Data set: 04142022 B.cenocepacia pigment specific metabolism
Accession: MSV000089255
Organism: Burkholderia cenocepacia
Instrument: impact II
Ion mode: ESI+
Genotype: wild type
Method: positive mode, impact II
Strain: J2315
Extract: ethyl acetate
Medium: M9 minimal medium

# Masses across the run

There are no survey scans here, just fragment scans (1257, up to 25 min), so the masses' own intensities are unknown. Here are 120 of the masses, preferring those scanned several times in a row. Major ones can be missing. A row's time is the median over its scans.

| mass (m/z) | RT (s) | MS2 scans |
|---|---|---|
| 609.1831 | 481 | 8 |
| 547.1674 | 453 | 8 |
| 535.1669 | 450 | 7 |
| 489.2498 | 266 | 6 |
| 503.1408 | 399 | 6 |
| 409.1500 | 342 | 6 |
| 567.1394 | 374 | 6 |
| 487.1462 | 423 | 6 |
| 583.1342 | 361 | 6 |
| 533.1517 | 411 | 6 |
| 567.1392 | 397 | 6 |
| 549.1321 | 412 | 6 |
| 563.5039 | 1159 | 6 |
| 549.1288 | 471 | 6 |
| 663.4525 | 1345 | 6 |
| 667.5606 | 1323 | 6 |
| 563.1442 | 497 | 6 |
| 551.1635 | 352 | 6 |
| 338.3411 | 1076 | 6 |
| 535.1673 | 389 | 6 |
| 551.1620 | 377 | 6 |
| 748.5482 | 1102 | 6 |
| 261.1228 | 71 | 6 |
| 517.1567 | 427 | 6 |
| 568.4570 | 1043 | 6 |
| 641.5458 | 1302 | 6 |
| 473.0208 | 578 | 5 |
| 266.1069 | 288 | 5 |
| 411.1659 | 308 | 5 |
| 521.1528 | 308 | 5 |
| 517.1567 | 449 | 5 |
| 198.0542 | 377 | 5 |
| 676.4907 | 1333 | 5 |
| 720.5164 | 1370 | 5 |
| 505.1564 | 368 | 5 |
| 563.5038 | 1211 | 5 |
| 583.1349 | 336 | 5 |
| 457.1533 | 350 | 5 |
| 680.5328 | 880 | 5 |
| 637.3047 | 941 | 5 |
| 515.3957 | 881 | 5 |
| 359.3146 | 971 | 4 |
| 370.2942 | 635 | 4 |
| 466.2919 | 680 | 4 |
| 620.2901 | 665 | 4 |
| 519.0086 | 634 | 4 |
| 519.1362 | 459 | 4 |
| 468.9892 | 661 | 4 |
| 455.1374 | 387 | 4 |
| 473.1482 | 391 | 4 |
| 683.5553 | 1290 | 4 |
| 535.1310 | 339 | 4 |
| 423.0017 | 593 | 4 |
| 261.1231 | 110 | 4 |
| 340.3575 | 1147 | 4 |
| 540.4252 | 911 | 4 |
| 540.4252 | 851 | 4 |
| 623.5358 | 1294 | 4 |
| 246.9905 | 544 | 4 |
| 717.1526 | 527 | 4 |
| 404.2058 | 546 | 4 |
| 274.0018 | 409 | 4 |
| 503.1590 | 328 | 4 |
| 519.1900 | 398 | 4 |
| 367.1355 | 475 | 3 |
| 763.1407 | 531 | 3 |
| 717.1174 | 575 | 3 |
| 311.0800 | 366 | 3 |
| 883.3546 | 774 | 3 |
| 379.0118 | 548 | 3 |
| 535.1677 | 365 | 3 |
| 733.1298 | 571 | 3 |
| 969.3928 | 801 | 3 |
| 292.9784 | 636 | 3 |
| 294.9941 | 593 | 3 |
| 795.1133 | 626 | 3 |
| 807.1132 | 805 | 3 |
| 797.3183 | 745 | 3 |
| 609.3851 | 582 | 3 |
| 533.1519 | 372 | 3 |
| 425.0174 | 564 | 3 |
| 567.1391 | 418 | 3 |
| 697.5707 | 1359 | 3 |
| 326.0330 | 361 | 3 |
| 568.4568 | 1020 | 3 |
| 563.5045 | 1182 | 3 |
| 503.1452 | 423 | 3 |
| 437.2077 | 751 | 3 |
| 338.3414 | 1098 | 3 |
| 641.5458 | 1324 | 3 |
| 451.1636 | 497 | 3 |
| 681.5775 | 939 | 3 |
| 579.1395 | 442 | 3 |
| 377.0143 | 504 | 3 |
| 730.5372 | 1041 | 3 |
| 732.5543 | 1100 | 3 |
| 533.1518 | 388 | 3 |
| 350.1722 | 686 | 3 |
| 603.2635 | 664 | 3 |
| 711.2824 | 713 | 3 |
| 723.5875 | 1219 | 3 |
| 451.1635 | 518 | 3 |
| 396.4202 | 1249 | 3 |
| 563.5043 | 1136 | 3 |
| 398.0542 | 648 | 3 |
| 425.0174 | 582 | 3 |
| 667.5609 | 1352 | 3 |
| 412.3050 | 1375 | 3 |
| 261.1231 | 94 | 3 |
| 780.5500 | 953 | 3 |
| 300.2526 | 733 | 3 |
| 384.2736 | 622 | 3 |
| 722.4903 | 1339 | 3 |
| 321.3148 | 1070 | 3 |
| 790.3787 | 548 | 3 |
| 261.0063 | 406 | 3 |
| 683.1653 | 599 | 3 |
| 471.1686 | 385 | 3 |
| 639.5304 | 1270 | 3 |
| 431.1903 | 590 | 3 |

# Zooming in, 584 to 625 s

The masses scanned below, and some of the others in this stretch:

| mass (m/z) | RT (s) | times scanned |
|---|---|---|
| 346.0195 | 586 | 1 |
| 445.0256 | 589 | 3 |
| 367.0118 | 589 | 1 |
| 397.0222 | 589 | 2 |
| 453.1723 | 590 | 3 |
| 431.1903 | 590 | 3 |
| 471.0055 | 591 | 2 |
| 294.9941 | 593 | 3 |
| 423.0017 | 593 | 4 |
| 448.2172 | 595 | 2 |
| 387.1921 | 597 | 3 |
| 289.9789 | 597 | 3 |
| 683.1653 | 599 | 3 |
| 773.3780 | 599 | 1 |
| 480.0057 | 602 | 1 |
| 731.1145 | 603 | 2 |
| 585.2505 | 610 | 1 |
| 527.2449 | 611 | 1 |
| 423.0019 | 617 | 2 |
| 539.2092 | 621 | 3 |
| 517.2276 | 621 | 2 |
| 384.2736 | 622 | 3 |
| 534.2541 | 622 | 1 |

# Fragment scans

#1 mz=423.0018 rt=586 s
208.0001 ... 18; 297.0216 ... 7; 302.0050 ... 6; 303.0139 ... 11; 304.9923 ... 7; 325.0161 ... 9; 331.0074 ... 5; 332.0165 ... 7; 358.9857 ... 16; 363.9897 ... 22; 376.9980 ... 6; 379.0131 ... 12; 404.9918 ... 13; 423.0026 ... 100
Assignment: Best ion formula, uncertain: C18H15O6S3+. This scan alone may not settle the call. Estimated probability 0.75.
Assigned peaks: 423.0026 = C18H15O6S3+ precursor | 404.9918 = C18H13O5S3+ (loss of H2O) | 379.0131 = C17H15O4S3+ (loss of CO2) | 376.9980 = C17H13O4S3+ (loss of CH2O2) | 363.9897 = C16H12O4S3+• | 358.9857 = C17H11O3S3+ (loss of CH2O2 + H2O) | 332.0165 = C16H12O4S2+• | 331.0074 = C16H11O4S2+ (loss of C2H4O2S) | 325.0161 = C17H9O5S+ | 304.9923 = C14H9O4S2+ | 303.0139 = C15H11O3S2+ | 302.0050 = C15H10O3S2+• | 297.0216 = C16H9O4S+

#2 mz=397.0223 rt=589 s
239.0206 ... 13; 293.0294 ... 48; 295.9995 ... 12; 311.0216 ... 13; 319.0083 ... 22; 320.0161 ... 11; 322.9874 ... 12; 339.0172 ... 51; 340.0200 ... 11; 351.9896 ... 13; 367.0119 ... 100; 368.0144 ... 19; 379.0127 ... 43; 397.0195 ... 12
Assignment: Reads as metal adduct ion. Estimated probability 0.79.

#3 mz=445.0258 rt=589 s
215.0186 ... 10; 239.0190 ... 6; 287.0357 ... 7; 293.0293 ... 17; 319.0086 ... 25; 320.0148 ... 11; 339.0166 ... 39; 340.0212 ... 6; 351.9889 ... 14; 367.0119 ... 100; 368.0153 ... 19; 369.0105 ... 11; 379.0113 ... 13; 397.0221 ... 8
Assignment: Ranked ion formulas (unconfirmed): C18H13N4O6S2+, score 0.09.

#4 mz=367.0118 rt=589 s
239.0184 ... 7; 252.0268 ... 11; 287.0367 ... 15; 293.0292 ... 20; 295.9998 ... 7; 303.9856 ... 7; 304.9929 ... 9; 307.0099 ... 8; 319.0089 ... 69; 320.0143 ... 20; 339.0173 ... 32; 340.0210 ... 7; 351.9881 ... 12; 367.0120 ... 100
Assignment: Best ion formula, uncertain: C16H15O4S3+. Estimated probability 0.54.
Assigned peaks: 367.0120 = C16H15O4S3+ precursor | 351.9881 = C15H12O4S3+• | 339.0173 = C15H15O3S3+ (loss of CO) | 319.0089 = C15H11O4S2+ (loss of CH4S) | 304.9929 = C14H9O4S2+ (loss of C2H6S) | 293.0292 = C14H13O3S2+ (loss of C2H2OS) | 287.0367 = C15H11O4S+ (loss of CH4S2) | 252.0268 = C12H12O2S2+• | 239.0184 = C11H11O2S2+

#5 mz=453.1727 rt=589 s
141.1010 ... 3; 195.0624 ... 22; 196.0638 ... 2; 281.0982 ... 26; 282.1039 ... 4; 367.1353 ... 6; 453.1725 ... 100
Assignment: [M+Na]+ of C20H30O10; best candidate, uncertain: CC1CC(=O)OC(C)CC(=O)OC(C)CC(=O)OC(C)CC(=O)OC(C)CC(=O)O1. Estimated probability 0.51.
Chance of each structure for C20H30O10 [M+Na]+: 0.51 CC1CC(=O)OC(C)CC(=O)OC(C)CC(=O)OC(C)CC(=O)OC(C)CC(=O)O1 | 0.04 CCC1OC(=O)C(CC)OC(=O)C(CC)OC(=O)C(CC)OC(=O)C(CC)OC1=O | 0.45 not listed
Assigned peaks: 453.1725 = C20H30NaO10+ precursor | 281.0982 = C12H18NaO6+ | 195.0624 = C8H12NaO4+

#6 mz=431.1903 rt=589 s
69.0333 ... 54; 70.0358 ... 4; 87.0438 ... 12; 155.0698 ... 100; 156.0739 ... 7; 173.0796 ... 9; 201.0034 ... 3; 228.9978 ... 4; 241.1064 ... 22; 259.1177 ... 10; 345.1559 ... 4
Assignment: Elutes with scan 5, and together they fit one molecule, C20H30O10, as [M+Na]+ there and [M+H]+ here. [M+H]+ of C20H30O10; best candidate, uncertain: CC1CC(=O)OC(C)CC(=O)OC(C)CC(=O)OC(C)CC(=O)OC(C)CC(=O)O1. Estimated probability 0.56. Likely class: Carboxylic acids and derivatives.
Chance of each structure for C20H30O10 [M+H]+: 0.56 CC1CC(=O)OC(C)CC(=O)OC(C)CC(=O)OC(C)CC(=O)OC(C)CC(=O)O1 | 0.44 not listed
Assigned peaks: 259.1177 = C12H19O6+ | 241.1064 = C12H17O5+ | 228.9978 = C8H5O8+ | 173.0796 = C8H13O4+ | 155.0698 = C8H11O3+ | 87.0438 = C4H7O2+ | 69.0333 = C4H5O+

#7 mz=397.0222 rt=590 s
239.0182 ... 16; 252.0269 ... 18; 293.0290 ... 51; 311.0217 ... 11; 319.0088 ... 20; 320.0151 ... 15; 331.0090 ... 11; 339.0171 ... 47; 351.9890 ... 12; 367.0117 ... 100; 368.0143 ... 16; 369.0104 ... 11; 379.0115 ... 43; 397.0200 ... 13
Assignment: Reads as metal adduct ion. Estimated probability 0.79.

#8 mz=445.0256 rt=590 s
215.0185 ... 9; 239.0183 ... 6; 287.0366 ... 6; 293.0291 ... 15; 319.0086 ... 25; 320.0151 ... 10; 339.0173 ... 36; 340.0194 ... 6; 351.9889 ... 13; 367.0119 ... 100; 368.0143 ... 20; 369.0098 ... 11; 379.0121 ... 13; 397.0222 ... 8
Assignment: Ranked ion formulas (unconfirmed): C18H13N4O6S2+, score 0.08.

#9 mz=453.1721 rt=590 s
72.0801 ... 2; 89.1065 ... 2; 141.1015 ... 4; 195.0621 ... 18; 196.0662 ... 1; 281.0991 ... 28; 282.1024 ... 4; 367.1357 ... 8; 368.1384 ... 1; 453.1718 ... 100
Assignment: [M+Na]+ of C20H30O10; best candidate, uncertain: CC1CC(=O)OC(C)CC(=O)OC(C)CC(=O)OC(C)CC(=O)OC(C)CC(=O)O1. Estimated probability 0.51. Likely class: Carboxylic acids and derivatives.
Chance of each structure for C20H30O10 [M+Na]+: 0.51 CC1CC(=O)OC(C)CC(=O)OC(C)CC(=O)OC(C)CC(=O)OC(C)CC(=O)O1 | 0.04 CCC1OC(=O)C(CC)OC(=O)C(CC)OC(=O)C(CC)OC(=O)C(CC)OC1=O | 0.45 not listed
Assigned peaks: 453.1718 = C20H30NaO10+ precursor | 195.0621 = C8H12NaO4+

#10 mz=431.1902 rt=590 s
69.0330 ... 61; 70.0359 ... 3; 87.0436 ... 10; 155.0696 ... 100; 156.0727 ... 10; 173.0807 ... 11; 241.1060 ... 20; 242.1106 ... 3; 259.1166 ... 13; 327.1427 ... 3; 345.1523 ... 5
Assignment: Elutes with scan 5, and together they fit one molecule, C20H30O10, as [M+Na]+ there and [M+H]+ here. [M+H]+ of C20H30O10; best candidate, uncertain: CC1CC(=O)OC(C)CC(=O)OC(C)CC(=O)OC(C)CC(=O)OC(C)CC(=O)O1. Estimated probability 0.56. Likely class: Carboxylic acids and derivatives.
Chance of each structure for C20H30O10 [M+H]+: 0.56 CC1CC(=O)OC(C)CC(=O)OC(C)CC(=O)OC(C)CC(=O)OC(C)CC(=O)O1 | 0.44 not listed
Assigned peaks: 345.1523 = C16H25O8+ (loss of C4H6O2) | 259.1166 = C12H19O6+ | 241.1060 = C12H17O5+ | 173.0807 = C8H13O4+ | 155.0696 = C8H11O3+ | 87.0436 = C4H7O2+ | 69.0330 = C4H5O+

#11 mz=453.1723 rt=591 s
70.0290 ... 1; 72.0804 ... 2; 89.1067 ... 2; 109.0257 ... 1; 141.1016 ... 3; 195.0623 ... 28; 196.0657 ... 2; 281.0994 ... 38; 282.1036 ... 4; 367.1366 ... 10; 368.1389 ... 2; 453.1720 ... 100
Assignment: [M+Na]+ of C20H30O10; best candidate, uncertain: CC1CC(=O)OC(C)CC(=O)OC(C)CC(=O)OC(C)CC(=O)OC(C)CC(=O)O1. Estimated probability 0.51. Likely class: Carboxylic acids and derivatives.
Chance of each structure for C20H30O10 [M+Na]+: 0.51 CC1CC(=O)OC(C)CC(=O)OC(C)CC(=O)OC(C)CC(=O)OC(C)CC(=O)O1 | 0.04 CCC1OC(=O)C(CC)OC(=O)C(CC)OC(=O)C(CC)OC(=O)C(CC)OC1=O | 0.45 not listed
Assigned peaks: 453.1720 = C20H30NaO10+ precursor | 195.0623 = C8H12NaO4+

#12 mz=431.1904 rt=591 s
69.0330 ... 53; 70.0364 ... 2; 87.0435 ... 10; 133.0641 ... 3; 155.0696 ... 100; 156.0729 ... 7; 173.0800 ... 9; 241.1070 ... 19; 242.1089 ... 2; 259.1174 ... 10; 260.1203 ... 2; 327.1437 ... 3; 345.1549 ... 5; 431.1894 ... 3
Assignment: Elutes with scan 5, and the two masses fit one molecule, C20H30O10, as [M+Na]+ there and [M+H]+ here. [M+H]+ of C20H30O10; best candidate, uncertain: CC1CC(=O)OC(C)CC(=O)OC(C)CC(=O)OC(C)CC(=O)OC(C)CC(=O)O1. Estimated probability 0.56. Likely class: Carboxylic acids and derivatives.
Chance of each structure for C20H30O10 [M+H]+: 0.56 CC1CC(=O)OC(C)CC(=O)OC(C)CC(=O)OC(C)CC(=O)OC(C)CC(=O)O1 | 0.44 not listed
Assigned peaks: 431.1894 = C20H31O10+ precursor | 345.1549 = C16H25O8+ (loss of C4H6O2) | 259.1174 = C12H19O6+ | 241.1070 = C12H17O5+ | 173.0800 = C8H13O4+ | 155.0696 = C8H11O3+ | 87.0435 = C4H7O2+ | 69.0330 = C4H5O+

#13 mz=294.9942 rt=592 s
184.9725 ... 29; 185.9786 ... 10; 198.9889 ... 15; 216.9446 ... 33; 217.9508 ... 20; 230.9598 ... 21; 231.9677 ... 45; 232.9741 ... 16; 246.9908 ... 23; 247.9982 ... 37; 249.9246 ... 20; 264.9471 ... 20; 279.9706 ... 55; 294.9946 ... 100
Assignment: Reads as inorganic or metal-containing ion. Estimated probability 0.80.

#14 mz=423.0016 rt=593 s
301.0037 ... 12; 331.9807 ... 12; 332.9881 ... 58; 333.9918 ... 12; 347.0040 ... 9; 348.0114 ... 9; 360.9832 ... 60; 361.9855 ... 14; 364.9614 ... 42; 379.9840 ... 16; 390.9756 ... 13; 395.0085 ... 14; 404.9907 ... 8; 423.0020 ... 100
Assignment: C18H15O6S3+; most likely C18H14O6S3 as [M+H]+. No structure assigned. Estimated probability 0.76.
Assigned peaks: 423.0020 = C18H15O6S3+ precursor | 404.9907 = C18H13O5S3+ (loss of H2O) | 395.0085 = C17H15O5S3+ (loss of CO) | 390.9756 = C17H11O5S3+ (loss of CH4O) | 379.9840 = C16H12O5S3+• | 364.9614 = C15H9O5S3+ (loss of C3H6O) | 348.0114 = C16H12O5S2+• | 332.9881 = C15H9O5S2+ (loss of C3H6OS)

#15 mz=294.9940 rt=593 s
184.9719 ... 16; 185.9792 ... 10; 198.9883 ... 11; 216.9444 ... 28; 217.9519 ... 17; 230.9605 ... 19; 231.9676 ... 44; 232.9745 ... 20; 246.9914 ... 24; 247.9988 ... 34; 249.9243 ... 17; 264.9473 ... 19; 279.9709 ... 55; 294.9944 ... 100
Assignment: Reads as inorganic or metal-containing ion. Estimated probability 0.80.

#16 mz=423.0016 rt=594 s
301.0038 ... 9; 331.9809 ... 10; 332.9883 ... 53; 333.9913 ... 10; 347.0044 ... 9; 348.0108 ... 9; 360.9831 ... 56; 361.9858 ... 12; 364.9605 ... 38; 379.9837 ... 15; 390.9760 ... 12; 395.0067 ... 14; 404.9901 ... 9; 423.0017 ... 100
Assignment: C18H15O6S3+; most likely C18H14O6S3 as [M+H]+. No structure assigned. Estimated probability 0.76.
Assigned peaks: 423.0017 = C18H15O6S3+ precursor | 404.9901 = C18H13O5S3+ (loss of H2O) | 395.0067 = C17H15O5S3+ (loss of CO) | 390.9760 = C17H11O5S3+ (loss of CH4O) | 379.9837 = C16H12O5S3+• | 364.9605 = C15H9O5S3+ (loss of C3H6O) | 348.0108 = C16H12O5S2+•

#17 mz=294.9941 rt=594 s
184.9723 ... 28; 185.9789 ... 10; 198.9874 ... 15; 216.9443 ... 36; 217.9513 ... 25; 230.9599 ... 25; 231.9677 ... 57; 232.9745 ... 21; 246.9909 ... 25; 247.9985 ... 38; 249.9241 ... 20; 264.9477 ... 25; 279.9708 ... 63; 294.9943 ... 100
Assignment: Reads as inorganic or metal-containing ion. Estimated probability 0.80.

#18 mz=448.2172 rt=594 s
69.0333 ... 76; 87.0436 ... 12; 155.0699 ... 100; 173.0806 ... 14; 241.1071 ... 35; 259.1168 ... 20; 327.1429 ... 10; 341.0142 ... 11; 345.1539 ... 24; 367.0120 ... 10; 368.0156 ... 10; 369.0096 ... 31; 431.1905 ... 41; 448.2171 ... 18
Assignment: Elutes with scan 5, and together they fit one molecule, C20H30O10, as [M+Na]+ there and [M+NH4]+ here. [M+NH4]+ of C20H30O10; best candidate, uncertain: CC1CC(=O)OC(C)CC(=O)OC(C)CC(=O)OC(C)CC(=O)OC(C)CC(=O)O1. Estimated probability 0.61. Likely class: Carboxylic acids and derivatives.
Chance of each structure for C20H30O10 [M+NH4]+: 0.61 CC1CC(=O)OC(C)CC(=O)OC(C)CC(=O)OC(C)CC(=O)OC(C)CC(=O)O1 | 0.39 not listed
Assigned peaks: 448.2171 = C20H34NO10+ precursor | 431.1905 = C20H31O10+ (loss of NH3) | 345.1539 = C16H25O8+ | 327.1429 = C16H23O7+ | 259.1168 = C12H19O6+ | 241.1071 = C12H17O5+ | 173.0806 = C8H13O4+ | 155.0699 = C8H11O3+ | 87.0436 = C4H7O2+ | 69.0333 = C4H5O+

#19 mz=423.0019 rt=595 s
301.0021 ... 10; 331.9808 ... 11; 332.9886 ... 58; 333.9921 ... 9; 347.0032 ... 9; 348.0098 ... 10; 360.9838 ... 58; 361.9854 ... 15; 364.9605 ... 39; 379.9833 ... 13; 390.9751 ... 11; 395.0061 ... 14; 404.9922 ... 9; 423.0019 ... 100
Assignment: C18H15O6S3+; most likely C18H14O6S3 as [M+H]+. No structure assigned. Estimated probability 0.76.
Assigned peaks: 423.0019 = C18H15O6S3+ precursor | 404.9922 = C18H13O5S3+ (loss of H2O) | 395.0061 = C17H15O5S3+ (loss of CO) | 390.9751 = C17H11O5S3+ (loss of CH4O) | 379.9833 = C16H12O5S3+• | 364.9605 = C15H9O5S3+ (loss of C3H6O) | 348.0098 = C16H12O5S2+• | 347.0032 = C16H11O5S2+ (loss of C2H4OS)

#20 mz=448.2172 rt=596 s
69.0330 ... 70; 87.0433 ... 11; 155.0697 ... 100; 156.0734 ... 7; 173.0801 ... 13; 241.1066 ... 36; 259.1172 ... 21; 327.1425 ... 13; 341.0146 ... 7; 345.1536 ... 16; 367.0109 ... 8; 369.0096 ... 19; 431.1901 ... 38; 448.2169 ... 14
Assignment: Appears at about the same time as scan 5, and the two masses fit one molecule, C20H30O10, as [M+Na]+ there and [M+NH4]+ here. [M+NH4]+ of C20H30O10; best candidate, uncertain: CC1CC(=O)OC(C)CC(=O)OC(C)CC(=O)OC(C)CC(=O)OC(C)CC(=O)O1. Estimated probability 0.61. Likely class: Carboxylic acids and derivatives.
Chance of each structure for C20H30O10 [M+NH4]+: 0.61 CC1CC(=O)OC(C)CC(=O)OC(C)CC(=O)OC(C)CC(=O)OC(C)CC(=O)O1 | 0.39 not listed
Assigned peaks: 448.2169 = C20H34NO10+ precursor | 431.1901 = C20H31O10+ (loss of NH3) | 345.1536 = C16H25O8+ | 327.1425 = C16H23O7+ | 259.1172 = C12H19O6+ | 241.1066 = C12H17O5+ | 173.0801 = C8H13O4+ | 155.0697 = C8H11O3+ | 87.0433 = C4H7O2+ | 69.0330 = C4H5O+

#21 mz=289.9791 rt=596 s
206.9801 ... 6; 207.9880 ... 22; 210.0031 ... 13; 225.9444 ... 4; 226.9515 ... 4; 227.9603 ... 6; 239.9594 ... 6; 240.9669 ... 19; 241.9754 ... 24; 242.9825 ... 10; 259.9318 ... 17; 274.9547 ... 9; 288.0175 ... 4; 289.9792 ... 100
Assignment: Reads as inorganic or metal-containing ion. Estimated probability 0.80.

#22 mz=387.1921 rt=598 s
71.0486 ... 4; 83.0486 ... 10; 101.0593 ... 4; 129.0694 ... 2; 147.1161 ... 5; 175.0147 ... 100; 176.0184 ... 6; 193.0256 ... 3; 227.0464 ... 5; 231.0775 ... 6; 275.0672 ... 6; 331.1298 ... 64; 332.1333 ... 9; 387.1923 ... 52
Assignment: Best ion formula, uncertain: C21H27N2O5+.

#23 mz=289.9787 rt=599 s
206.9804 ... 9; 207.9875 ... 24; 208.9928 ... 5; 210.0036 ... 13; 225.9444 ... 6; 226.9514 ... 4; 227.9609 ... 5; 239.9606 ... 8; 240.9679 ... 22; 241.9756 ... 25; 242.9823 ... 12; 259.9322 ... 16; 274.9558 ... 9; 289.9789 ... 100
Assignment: Reads as inorganic or metal-containing ion. Estimated probability 0.80.

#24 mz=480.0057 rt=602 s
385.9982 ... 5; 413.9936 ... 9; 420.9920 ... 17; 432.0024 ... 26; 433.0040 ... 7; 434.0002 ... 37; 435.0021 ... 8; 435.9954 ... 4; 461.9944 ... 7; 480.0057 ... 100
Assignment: Reads as metal adduct ion. Estimated probability 0.61.

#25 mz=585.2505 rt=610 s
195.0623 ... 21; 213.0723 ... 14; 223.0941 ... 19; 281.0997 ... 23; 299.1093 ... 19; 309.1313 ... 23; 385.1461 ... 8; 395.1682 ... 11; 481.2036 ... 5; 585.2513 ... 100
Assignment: C26H42NaO13+; most likely C26H42O13 as [M+Na]+. No structure assigned. Estimated probability 0.99. Likely class: Carboxylic acids and derivatives.
Chance of each structure for C26H42O13 [M+Na]+: 0.15 CCOC(=O)CC(C)OC(=O)CC(C)OC(=O)CC(C)OC(=O)CC(C)OC(=O)CC(C)OC(=O)CC(C)O (in silico) | 0.85 not listed
Assigned peaks: 585.2513 = C26H42NaO13+ precursor | 213.0723 = C8H14NaO5+ | 195.0623 = C8H12NaO4+

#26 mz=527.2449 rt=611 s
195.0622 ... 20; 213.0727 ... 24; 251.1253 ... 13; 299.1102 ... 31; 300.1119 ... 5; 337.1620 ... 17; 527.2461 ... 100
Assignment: C24H40NaO11+; most likely C24H40O11 as [M+Na]+. No structure assigned. Estimated probability 0.81.
Assigned peaks: 527.2461 = C24H40NaO11+ precursor | 213.0727 = C8H14NaO5+ | 195.0622 = C8H12NaO4+

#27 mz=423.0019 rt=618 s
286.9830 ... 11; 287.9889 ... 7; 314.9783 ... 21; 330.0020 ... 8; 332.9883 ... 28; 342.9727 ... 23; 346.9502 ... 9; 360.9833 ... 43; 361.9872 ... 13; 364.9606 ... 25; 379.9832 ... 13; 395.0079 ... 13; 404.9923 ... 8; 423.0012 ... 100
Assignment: Precursor loses H2O to 404.9923, CO to 395.0079.

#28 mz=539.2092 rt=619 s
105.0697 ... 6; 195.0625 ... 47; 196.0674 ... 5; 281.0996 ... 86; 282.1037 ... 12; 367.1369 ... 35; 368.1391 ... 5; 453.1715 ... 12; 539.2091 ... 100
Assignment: Composition C24H36NaO12+; not identified further. Estimated probability 1.00.
Assigned peaks: 539.2091 = C24H36NaO12+ precursor | 195.0625 = C8H12NaO4+ | 105.0697 = C8H9+

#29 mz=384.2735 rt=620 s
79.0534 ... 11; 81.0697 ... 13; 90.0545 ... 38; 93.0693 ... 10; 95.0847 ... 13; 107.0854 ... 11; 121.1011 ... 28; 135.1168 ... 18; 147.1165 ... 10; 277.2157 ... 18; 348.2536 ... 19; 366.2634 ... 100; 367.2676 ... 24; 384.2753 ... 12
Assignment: C21H38NO5+; most likely C21H37NO5 as [M+H]+. No structure assigned. Estimated probability 0.91.
Assigned peaks: 384.2753 = C21H38NO5+ precursor | 366.2634 = C21H36NO4+ (loss of H2O) | 348.2536 = C21H34NO3+ (loss of 2 H2O) | 277.2157 = C18H29O2+ | 147.1165 = C11H15+ | 135.1168 = C10H15+ | 121.1011 = C9H13+ | 107.0854 = C8H11+ | 95.0847 = C7H11+ | 93.0693 = C7H9+ | 90.0545 = C3H8NO2+ | 81.0697 = C6H9+ | 79.0534 = C6H7+

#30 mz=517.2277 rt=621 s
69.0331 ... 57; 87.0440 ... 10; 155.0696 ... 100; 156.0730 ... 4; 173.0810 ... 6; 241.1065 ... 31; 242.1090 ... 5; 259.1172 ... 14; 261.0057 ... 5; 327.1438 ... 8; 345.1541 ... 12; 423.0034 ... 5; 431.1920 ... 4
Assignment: Composition C24H37O12+; not identified further. Estimated probability 0.94.
Assigned peaks: 345.1541 = C16H25O8+ | 327.1438 = C16H23O7+ | 259.1172 = C12H19O6+ | 241.1065 = C12H17O5+ | 173.0810 = C8H13O4+ | 155.0696 = C8H11O3+ | 87.0440 = C4H7O2+ | 69.0331 = C4H5O+

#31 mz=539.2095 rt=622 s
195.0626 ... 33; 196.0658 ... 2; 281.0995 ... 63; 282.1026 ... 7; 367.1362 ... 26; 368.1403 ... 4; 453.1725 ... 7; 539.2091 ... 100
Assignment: Composition C24H36NaO12+; not identified further. Estimated probability 1.00.
Assigned peaks: 539.2091 = C24H36NaO12+ precursor | 195.0626 = C8H12NaO4+

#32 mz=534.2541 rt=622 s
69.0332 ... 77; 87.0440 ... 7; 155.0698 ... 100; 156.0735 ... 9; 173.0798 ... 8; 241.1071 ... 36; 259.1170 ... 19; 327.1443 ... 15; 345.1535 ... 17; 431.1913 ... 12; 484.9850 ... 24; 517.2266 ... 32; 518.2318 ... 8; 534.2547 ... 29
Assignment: [M+NH4]+ of C24H36O12; best candidate, uncertain: CC1CC(=O)OC(C)CC(=O)OC(C)CC(=O)OC(C)CC(=O)OC(C)CC(=O)OC(C)CC(=O)O1. Estimated probability 0.53.
Chance of each structure for C24H36O12 [M+NH4]+: 0.53 CC1CC(=O)OC(C)CC(=O)OC(C)CC(=O)OC(C)CC(=O)OC(C)CC(=O)OC(C)CC(=O)O1 | 0.47 not listed
Assigned peaks: 534.2547 = C24H40NO12+ precursor | 517.2266 = C24H37O12+ (loss of NH3) | 431.1913 = C20H31O10+ | 345.1535 = C16H25O8+ | 327.1443 = C16H23O7+ | 259.1170 = C12H19O6+ | 241.1071 = C12H17O5+ | 173.0798 = C8H13O4+ | 155.0698 = C8H11O3+ | 87.0440 = C4H7O2+ | 69.0332 = C4H5O+

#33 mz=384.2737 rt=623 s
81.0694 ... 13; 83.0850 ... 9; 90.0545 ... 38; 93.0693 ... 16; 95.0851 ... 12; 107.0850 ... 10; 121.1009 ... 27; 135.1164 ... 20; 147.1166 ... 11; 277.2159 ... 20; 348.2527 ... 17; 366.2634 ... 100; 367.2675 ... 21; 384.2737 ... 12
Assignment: C21H38NO5+; most likely C21H37NO5 as [M+H]+. No structure assigned. Estimated probability 0.91.
Assigned peaks: 384.2737 = C21H38NO5+ precursor | 366.2634 = C21H36NO4+ (loss of H2O) | 348.2527 = C21H34NO3+ (loss of 2 H2O) | 277.2159 = C18H29O2+ | 147.1166 = C11H15+ | 135.1164 = C10H15+ | 121.1009 = C9H13+ | 107.0850 = C8H11+ | 95.0851 = C7H11+ | 93.0693 = C7H9+ | 90.0545 = C3H8NO2+ | 83.0850 = C6H11+ | 81.0694 = C6H9+

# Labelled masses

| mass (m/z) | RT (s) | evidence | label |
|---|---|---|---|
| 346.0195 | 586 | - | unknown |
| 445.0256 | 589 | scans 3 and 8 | unknown |
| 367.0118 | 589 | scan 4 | tentatively C16H15O4S3+ |
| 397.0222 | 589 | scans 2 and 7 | probably a metal adduct ion |
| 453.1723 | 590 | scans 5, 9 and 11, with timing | probably [M+Na]+ of the molecule that gives 431.1903 (C20H30O10), usually a lab contaminant |
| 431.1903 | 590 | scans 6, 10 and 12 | tentatively CC1CC(=O)OC(C)CC(=O)OC(C)CC(=O)OC(C)CC(=O)OC(C)CC(=O)O1, C20H30O10 [M+H]+, usually a lab contaminant |
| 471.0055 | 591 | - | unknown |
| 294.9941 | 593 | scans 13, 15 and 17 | probably an inorganic or metal-containing ion |
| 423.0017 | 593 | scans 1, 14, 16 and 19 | probably C18H14O6S3 [M+H]+ |
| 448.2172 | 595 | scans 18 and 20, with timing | probably [M+NH4]+ of the molecule that gives 431.1903 (C20H30O10), usually a lab contaminant |
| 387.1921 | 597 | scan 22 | tentatively C21H27N2O5+ |
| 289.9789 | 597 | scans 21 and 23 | probably an inorganic or metal-containing ion |
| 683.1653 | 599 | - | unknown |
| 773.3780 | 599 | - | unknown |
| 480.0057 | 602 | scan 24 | probably a metal adduct ion |
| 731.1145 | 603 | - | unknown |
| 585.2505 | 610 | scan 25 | probably C26H42O13 [M+Na]+ |
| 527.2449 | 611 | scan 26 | probably C24H40O11 [M+Na]+ |
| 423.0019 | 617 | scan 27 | unknown |
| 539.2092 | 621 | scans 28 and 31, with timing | probably [M+Na]+ of the molecule that gives 534.2541 (C24H36O12), usually a lab contaminant |
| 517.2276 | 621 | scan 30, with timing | probably [M+H]+ of the molecule that gives 534.2541 (C24H36O12), usually a lab contaminant |
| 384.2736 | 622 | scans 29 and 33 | probably C21H37NO5 [M+H]+ |
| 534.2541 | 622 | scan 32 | tentatively CC1CC(=O)OC(C)CC(=O)OC(C)CC(=O)OC(C)CC(=O)OC(C)CC(=O)OC(C)CC(=O)O1, C24H36O12 [M+NH4]+, usually a lab contaminant |

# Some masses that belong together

- At 590 s, 3 masses probably come from one molecule, tentatively CC1CC(=O)OC(C)CC(=O)OC(C)CC(=O)OC(C)CC(=O)OC(C)CC(=O)O1 (C20H30O10), usually a lab contaminant: 431.1903 [M+H]+, 453.1723 [M+Na]+ and 448.2172 [M+NH4]+.
- At 622 s, 3 masses probably come from one molecule, tentatively CC1CC(=O)OC(C)CC(=O)OC(C)CC(=O)OC(C)CC(=O)OC(C)CC(=O)OC(C)CC(=O)O1 (C24H36O12), usually a lab contaminant: 534.2541 [M+NH4]+, 517.2276 [M+H]+ and 539.2092 [M+Na]+.